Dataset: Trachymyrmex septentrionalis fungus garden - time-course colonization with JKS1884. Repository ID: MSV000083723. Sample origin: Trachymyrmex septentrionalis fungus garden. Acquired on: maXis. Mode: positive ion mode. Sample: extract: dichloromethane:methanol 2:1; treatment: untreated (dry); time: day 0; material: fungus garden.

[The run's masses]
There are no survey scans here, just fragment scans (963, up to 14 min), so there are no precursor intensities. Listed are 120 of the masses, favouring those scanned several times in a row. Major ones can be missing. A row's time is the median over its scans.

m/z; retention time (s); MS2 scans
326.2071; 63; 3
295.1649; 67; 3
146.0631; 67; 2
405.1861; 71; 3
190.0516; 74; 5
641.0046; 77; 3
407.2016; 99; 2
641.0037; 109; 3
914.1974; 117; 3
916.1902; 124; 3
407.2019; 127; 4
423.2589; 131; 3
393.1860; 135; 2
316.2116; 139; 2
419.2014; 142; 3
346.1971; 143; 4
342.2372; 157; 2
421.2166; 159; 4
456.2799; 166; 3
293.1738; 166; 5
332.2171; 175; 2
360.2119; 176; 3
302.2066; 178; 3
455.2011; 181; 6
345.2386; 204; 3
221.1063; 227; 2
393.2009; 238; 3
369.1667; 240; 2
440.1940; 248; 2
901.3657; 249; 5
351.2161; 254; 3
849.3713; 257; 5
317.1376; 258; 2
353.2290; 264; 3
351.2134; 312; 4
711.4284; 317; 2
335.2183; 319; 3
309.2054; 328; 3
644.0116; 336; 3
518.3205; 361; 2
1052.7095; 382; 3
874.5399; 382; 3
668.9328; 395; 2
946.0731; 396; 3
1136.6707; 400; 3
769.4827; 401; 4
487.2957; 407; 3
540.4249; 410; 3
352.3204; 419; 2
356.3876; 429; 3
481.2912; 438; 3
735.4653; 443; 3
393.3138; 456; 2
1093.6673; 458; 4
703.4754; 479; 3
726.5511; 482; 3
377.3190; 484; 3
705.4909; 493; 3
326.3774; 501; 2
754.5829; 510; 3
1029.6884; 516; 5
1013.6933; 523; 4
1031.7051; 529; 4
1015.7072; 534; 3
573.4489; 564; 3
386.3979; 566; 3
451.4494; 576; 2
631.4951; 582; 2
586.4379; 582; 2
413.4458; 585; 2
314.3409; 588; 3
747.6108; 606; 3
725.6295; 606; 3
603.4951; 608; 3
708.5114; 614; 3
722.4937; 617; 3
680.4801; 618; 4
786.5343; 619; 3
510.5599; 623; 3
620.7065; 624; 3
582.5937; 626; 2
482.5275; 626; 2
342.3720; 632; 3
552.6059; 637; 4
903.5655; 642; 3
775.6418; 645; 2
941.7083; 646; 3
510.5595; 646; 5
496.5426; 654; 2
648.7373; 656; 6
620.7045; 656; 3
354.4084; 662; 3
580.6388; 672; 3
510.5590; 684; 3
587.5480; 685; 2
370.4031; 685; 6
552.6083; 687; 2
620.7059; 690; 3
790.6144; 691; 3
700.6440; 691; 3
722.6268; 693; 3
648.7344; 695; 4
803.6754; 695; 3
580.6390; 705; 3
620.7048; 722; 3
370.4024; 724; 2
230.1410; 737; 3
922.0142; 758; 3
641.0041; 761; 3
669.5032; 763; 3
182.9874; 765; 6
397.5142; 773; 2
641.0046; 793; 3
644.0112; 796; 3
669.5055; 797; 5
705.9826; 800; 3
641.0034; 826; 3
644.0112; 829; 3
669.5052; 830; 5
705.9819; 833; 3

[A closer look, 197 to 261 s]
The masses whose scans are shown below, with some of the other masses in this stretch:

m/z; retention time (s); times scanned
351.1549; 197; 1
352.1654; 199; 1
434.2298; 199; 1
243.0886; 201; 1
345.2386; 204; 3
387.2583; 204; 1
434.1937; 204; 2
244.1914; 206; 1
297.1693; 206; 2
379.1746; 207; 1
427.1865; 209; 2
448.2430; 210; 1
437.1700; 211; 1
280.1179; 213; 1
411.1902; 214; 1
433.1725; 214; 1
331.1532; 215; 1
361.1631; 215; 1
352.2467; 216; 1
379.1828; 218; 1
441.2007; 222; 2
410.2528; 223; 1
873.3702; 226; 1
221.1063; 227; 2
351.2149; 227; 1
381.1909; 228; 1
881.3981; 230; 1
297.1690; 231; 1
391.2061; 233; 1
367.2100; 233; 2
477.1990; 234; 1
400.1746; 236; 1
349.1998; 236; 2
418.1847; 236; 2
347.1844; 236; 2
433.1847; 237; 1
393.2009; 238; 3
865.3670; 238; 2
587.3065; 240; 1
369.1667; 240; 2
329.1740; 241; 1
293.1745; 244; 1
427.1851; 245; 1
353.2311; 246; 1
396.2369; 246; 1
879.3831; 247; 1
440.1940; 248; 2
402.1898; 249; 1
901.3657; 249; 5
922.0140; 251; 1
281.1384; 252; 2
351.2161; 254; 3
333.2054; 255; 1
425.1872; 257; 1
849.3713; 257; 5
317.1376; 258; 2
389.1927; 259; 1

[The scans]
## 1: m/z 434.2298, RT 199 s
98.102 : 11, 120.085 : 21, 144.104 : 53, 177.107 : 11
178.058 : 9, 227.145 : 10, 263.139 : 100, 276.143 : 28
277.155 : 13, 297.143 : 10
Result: No annotation.

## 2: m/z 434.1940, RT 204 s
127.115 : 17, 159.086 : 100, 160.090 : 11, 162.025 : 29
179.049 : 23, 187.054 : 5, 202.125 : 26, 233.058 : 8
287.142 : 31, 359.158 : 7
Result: C18H32N3O7S+; most likely C18H31N3O7S as [M+H]+. No structure assigned.

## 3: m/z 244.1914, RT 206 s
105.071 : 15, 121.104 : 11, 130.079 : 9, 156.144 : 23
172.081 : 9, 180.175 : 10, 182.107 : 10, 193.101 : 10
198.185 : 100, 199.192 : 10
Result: Ion formula probably C13H26NO3+. This scan alone may not settle the call.

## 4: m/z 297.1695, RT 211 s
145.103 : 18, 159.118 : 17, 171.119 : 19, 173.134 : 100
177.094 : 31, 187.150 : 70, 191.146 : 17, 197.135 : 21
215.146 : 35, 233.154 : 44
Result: C16H25O5+; most likely C16H24O5 as [M+H]+. No structure assigned. This scan alone may not settle the call. Estimated probability 0.72.
Assigned peaks: 159.118: C12H15+ (C4H10O5 lost); 173.134: C13H17+ (C3H8O5 lost); 187.150: C14H19+ (C2H6O5 lost); 197.135: C15H17+; 233.154: C15H21O2+ (CH2O2 + H2O lost)

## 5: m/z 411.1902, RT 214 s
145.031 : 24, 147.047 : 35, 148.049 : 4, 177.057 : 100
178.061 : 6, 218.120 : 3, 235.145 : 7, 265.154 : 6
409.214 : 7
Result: [M+H]+ of C23H26N2O5, probably COc1cc(C=CC(=O)NCCCCNC(=O)C=Cc2ccc(O)cc2)ccc1O. Estimated probability 0.71. Class: Cinnamic acids and derivatives.
Assigned peaks: 177.057: C10H9O3+ feruloyl acylium; 235.145: C13H19N2O2+ (C10H8O3 lost); 265.154: C14H21N2O3+ (C9H6O2 lost)
Structure candidates for C23H26N2O5 [M+H]+, most likely first: COc1cc(C=CC(=O)NCCCCNC(=O)C=Cc2ccc(O)cc2)ccc1O 71%; Coumaroyl feruloylputrescine, COc1cc(C=CC(=O)N(CCCCN)C(=O)C=Cc2ccc(O)cc2)ccc1O 4%; something else 25%

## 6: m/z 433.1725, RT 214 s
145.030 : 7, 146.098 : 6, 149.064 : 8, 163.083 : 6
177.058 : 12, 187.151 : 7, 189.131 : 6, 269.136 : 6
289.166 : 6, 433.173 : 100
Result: Comes out with scan 5, and together they fit one molecule, C23H26N2O5, as [M+H]+ there and [M+Na]+ here. The ion is then C23H26N2NaO5+.

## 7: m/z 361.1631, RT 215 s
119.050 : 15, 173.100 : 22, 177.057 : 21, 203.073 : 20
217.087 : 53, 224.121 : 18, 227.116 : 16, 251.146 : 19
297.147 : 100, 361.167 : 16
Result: Composition C20H25O6+; not identified further. This scan alone may not settle the call.

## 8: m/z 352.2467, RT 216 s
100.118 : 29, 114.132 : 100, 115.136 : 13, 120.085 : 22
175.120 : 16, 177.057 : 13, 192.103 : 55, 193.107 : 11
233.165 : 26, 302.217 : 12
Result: Ion formula probably C20H34NO4+. This scan alone may not settle the call. Some main peaks are unassigned, so the spectrum may be mixed.

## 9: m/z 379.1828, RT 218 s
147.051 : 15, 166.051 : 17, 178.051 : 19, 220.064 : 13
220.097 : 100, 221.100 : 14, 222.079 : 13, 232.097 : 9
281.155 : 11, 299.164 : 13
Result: Unknown.

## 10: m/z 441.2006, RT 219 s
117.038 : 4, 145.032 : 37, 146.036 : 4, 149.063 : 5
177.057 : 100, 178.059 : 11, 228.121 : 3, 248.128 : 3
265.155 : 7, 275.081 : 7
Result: Composition C24H29N2O6+; not identified further. This scan alone may not settle the call.

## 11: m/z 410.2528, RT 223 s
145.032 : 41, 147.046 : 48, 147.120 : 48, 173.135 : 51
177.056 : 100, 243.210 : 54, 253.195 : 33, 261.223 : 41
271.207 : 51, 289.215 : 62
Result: Ion formula probably C22H36NO6+.

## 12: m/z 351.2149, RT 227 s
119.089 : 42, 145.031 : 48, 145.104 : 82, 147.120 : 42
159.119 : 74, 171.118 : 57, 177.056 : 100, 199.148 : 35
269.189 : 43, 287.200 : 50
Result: Composition C20H31O5+; not identified further. This scan alone may not settle the call.

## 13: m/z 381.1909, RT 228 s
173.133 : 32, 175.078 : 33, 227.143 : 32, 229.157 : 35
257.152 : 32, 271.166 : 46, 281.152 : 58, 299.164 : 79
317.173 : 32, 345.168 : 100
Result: Ion formula probably C20H29O7+. This scan alone may not settle the call.

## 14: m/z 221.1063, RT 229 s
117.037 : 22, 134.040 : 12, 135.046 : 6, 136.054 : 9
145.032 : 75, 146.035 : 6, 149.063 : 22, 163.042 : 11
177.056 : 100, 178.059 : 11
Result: Reads as calcium adduct ion (CaC6H19N3O3+). Estimated probability 0.62.

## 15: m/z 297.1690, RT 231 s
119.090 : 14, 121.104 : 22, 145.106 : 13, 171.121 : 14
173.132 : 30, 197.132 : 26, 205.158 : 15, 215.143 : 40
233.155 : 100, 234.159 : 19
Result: C16H25O5+; most likely C16H24O5 as [M+H]+. No structure assigned. This scan alone may not settle the call. Estimated probability 0.78.
Assigned peaks: 197.132: C15H17+; 215.143: C15H19O+; 233.155: C15H21O2+ (CH2O2 + H2O lost)

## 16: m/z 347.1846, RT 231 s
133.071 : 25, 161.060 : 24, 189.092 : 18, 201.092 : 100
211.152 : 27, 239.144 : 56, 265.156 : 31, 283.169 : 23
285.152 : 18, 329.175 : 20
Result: C20H27O5+; most likely C20H26O5 as [M+H]+. No structure assigned.

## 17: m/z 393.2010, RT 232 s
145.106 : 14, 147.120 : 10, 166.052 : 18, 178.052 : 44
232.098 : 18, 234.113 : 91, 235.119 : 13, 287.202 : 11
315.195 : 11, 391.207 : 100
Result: Ion formula probably C20H29N2O6+. This scan alone may not settle the call.

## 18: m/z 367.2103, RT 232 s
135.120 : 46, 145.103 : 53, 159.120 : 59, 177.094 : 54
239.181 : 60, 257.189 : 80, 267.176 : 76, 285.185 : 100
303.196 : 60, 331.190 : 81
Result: C20H31O6+; most likely C20H30O6 as [M+H]+. No structure assigned.

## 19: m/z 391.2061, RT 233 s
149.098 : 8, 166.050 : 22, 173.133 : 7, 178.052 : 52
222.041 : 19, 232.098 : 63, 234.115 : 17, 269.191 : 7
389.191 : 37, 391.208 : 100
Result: Ion formula probably C20H32NaO6+. This scan alone may not settle the call. Some main peaks are unassigned, so the spectrum may be mixed.

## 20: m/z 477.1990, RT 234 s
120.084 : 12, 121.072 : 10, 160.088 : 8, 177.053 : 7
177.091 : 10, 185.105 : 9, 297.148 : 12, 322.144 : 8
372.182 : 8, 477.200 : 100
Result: C25H30N2NaO6+; most likely C25H30N2O6 as [M+Na]+. No structure assigned. This ion alone may not settle the call. Estimated probability 0.73.
Assigned peaks: 177.053: C8H10NaO3+; 177.091: C11H13O2+; 477.200: C25H30N2NaO6+ precursor

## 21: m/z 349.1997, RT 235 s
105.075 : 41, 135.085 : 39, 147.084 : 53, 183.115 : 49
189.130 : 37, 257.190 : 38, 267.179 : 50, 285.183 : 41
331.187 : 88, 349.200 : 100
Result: Composition C20H29O5+; not identified further. This scan alone may not settle the call.

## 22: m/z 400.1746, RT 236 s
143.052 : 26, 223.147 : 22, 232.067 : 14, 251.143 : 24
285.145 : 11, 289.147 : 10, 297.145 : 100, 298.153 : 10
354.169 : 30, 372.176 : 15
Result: Composition C22H26NO6+; not identified further. This scan alone may not settle the call. Some main peaks are unassigned, so the spectrum may be mixed.

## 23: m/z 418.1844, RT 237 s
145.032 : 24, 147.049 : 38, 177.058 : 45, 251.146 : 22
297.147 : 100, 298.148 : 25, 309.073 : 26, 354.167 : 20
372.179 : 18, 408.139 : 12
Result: Ion formula probably C22H28NO7+. This scan alone may not settle the call.

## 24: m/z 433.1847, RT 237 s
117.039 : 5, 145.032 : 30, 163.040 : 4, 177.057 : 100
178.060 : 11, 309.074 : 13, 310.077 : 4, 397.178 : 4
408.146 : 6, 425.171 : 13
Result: C23H29O8+; most likely C23H28O8 as [M+H]+. No structure assigned. Some main peaks are unassigned, so the spectrum may be mixed.

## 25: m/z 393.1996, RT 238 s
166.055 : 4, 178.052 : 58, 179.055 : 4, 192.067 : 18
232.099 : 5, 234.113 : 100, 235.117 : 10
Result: Ion formula probably C20H29N2O6+. Estimated probability 0.66.
Assigned peaks: 178.052: C9H8NO3+; 192.067: C10H10NO3+; 232.099: C13H14NO3+ (C7H15NO3 lost); 234.113: C13H16NO3+ (C7H13NO3 lost)

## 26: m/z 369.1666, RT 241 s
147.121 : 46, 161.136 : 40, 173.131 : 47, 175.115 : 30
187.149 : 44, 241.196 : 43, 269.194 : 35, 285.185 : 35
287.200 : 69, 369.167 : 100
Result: Appears at about the same time as scan 16, and together they fit one molecule, C20H26O5, as [M+H]+ there and [M+Na]+ here. The ion is then C20H26NaO5+.

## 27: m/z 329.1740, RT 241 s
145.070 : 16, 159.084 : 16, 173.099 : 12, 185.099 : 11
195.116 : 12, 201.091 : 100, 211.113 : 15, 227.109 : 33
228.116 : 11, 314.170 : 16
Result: Elutes with scan 16, and together they fit one molecule, C20H26O5, as [M+H]+ there and [M+H-H2O]+ here. The ion is then C20H25O4+.
Assigned peaks: 201.091: C13H13O2+ (C7H12O2 lost); 211.113: C15H15O+ (C5H10O3 lost); 227.109: C15H15O2+ (C5H10O2 lost); 228.116: C15H16O2+•

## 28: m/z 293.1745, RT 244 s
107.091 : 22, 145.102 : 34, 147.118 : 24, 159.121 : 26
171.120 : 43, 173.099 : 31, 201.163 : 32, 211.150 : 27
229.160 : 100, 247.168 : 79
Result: Composition C17H25O4+; not identified further. This scan alone may not settle the call.

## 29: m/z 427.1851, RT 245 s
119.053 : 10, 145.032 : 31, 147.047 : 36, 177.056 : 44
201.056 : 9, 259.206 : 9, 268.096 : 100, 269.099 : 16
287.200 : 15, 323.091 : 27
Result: Ion formula probably C23H27N2O6+. Estimated probability 0.51.
Assigned peaks: 177.056: C10H9O3+; 201.056: C12H9O3+; 268.096: C16H14NO3+ (C7H13NO3 lost); 323.091: C19H15O5+ (C4H12N2O lost)

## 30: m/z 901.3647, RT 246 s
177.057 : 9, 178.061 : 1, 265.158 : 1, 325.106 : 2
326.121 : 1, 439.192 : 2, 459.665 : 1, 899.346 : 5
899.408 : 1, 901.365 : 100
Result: Ion formula probably C48H54N4NaO12+. This ion alone may not settle the call. Estimated probability 0.72.
Assigned peaks: 177.057: C11H8NNa+•; 265.158: C17H22NaO+; 901.365: C48H54N4NaO12+ precursor

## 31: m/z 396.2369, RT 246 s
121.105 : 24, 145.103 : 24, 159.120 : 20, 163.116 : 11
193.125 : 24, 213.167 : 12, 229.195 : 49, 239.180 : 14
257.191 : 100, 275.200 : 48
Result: Ion formula probably C21H34NO6+. This scan alone may not settle the call.

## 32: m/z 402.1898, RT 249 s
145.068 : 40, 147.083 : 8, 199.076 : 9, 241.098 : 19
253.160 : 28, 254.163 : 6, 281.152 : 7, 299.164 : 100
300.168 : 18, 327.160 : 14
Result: Ion formula probably C22H28NO6+. This scan alone may not settle the call. Estimated probability 0.73.
Assigned peaks: 199.076: C13H11O2+; 253.160: C18H21O+ (C4H7NO5 lost); 299.164: C19H23O3+ (C3H5NO3 lost); 327.160: C20H23O4+ (C2H5NO2 lost)

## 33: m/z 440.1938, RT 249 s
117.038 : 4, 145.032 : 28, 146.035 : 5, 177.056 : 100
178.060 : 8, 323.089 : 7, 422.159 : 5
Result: Reads as metal adduct ion. Estimated probability 0.59.

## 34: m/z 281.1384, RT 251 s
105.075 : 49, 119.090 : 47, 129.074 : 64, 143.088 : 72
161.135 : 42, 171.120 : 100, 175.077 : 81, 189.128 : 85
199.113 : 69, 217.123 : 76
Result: Composition C15H21O5+; not identified further. This scan alone may not settle the call. Some main peaks are unassigned, so the spectrum may be mixed.

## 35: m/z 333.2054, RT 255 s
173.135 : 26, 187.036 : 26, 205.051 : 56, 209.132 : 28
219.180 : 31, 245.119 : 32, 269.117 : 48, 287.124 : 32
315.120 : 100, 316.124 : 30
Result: C20H29O4+; most likely C20H28O4 as [M+H]+. No structure assigned. Some main peaks are unassigned, so the spectrum may be mixed.

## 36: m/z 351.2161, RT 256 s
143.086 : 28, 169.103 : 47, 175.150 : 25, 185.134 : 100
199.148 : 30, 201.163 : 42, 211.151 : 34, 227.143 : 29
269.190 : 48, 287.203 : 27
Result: C20H31O5+; most likely C20H30O5 as [M+H]+. No structure assigned.

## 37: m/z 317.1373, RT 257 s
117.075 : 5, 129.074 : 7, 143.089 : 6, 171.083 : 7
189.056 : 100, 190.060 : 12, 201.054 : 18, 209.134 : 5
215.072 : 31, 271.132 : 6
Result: Composition C18H21O5+; not identified further. This scan alone may not settle the call. Estimated probability 0.91.
Assigned peaks: 189.056: C11H9O3+ (C7H12O2 lost); 209.134: C16H17+ (C2H4O5 lost); 215.072: C13H11O3+ (C5H10O2 lost)

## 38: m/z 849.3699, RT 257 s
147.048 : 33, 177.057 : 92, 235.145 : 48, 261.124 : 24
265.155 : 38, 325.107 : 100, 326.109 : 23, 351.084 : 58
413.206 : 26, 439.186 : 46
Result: C47H53N4O11+; most likely C47H52N4O11 as [M+H]+. No structure assigned. Estimated probability 0.77.
Assigned peaks: 177.057: C13H7N+•; 235.145: C13H19N2O2+; 261.124: C14H17N2O3+; 265.155: C14H21N2O3+

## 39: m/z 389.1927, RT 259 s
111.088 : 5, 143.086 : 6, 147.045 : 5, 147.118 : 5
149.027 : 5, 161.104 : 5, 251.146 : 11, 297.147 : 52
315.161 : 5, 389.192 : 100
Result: Fragments with one fitting formula: 147.118 C11H15+, 143.086 C11H11+.

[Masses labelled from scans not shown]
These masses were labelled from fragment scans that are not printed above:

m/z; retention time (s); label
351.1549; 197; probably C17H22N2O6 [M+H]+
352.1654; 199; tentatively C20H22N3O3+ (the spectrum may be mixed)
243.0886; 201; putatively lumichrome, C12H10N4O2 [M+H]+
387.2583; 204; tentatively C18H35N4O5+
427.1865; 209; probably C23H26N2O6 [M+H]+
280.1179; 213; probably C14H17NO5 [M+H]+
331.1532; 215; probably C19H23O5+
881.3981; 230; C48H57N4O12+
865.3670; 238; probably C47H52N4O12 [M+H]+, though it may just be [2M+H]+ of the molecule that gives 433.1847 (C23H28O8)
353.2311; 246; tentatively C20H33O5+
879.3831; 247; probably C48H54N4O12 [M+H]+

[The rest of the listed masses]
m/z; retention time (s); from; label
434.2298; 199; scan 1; not assigned
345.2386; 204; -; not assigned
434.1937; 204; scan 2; probably C18H31N3O7S [M+H]+
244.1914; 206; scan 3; tentatively C13H26NO3+
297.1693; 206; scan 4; probably C16H24O5 [M+H]+
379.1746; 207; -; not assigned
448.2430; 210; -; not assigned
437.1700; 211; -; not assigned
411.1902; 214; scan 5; likely COc1cc(C=CC(=O)NCCCCNC(=O)C=Cc2ccc(O)cc2)ccc1O, C23H26N2O5 [M+H]+
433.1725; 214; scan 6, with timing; probably [M+Na]+ of the molecule that gives 411.1902 (C23H26N2O5)
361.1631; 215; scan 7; probably C20H25O6+
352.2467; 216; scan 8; tentatively C20H34NO4+ (the spectrum may be mixed)
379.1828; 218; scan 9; not assigned
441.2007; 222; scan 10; probably C24H29N2O6+
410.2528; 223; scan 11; tentatively C22H36NO6+
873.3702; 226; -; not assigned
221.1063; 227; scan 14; probably a calcium adduct ion
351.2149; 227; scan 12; probably C20H31O5+
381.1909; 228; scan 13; tentatively C20H29O7+
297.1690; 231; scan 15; probably C16H24O5 [M+H]+
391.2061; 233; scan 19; tentatively C20H32NaO6+ (the spectrum may be mixed)
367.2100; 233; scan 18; probably C20H30O6 [M+H]+
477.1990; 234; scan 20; probably C25H30N2O6 [M+Na]+
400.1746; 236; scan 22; probably C22H26NO6+ (the spectrum may be mixed)
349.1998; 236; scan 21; probably C20H29O5+
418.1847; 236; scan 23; tentatively C22H28NO7+
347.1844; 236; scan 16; probably C20H26O5 [M+H]+
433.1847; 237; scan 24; probably C23H28O8 [M+H]+ (the spectrum may be mixed)
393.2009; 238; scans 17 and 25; tentatively C20H29N2O6+
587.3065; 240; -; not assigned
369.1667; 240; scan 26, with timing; probably [M+Na]+ of the molecule that gives 347.1844 (C20H26O5)
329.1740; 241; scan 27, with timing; probably [M+H-H2O]+ of the molecule that gives 347.1844 (C20H26O5)
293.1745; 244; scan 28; probably C17H25O4+
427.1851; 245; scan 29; tentatively C23H27N2O6+
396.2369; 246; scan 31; tentatively C21H34NO6+
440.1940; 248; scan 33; probably a metal adduct ion
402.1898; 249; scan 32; tentatively C22H28NO6+
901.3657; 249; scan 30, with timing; probably [M+Na]+ of the molecule that gives 879.3831 (C48H54N4O12)
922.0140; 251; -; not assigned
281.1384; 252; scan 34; probably C15H21O5+ (the spectrum may be mixed)
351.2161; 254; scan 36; probably C20H30O5 [M+H]+
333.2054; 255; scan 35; probably C20H28O4 [M+H]+ (the spectrum may be mixed)
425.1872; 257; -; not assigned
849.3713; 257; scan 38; probably C47H52N4O11 [M+H]+
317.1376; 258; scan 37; probably C18H21O5+
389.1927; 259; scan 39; not assigned

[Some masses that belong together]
- At 214 s, 2 masses probably come from one molecule, likely COc1cc(C=CC(=O)NCCCCNC(=O)C=Cc2ccc(O)cc2)ccc1O (C23H26N2O5): 411.1902 [M+H]+ and 433.1725 [M+Na]+.
- At 236 s, 3 masses probably come from one molecule, C20H26O5: 347.1844 [M+H]+, 369.1667 [M+Na]+ and 329.1740 [M+H-H2O]+.
- At 247 s, 2 masses probably come from one molecule, C48H54N4O12: 879.3831 [M+H]+ and 901.3657 [M+Na]+.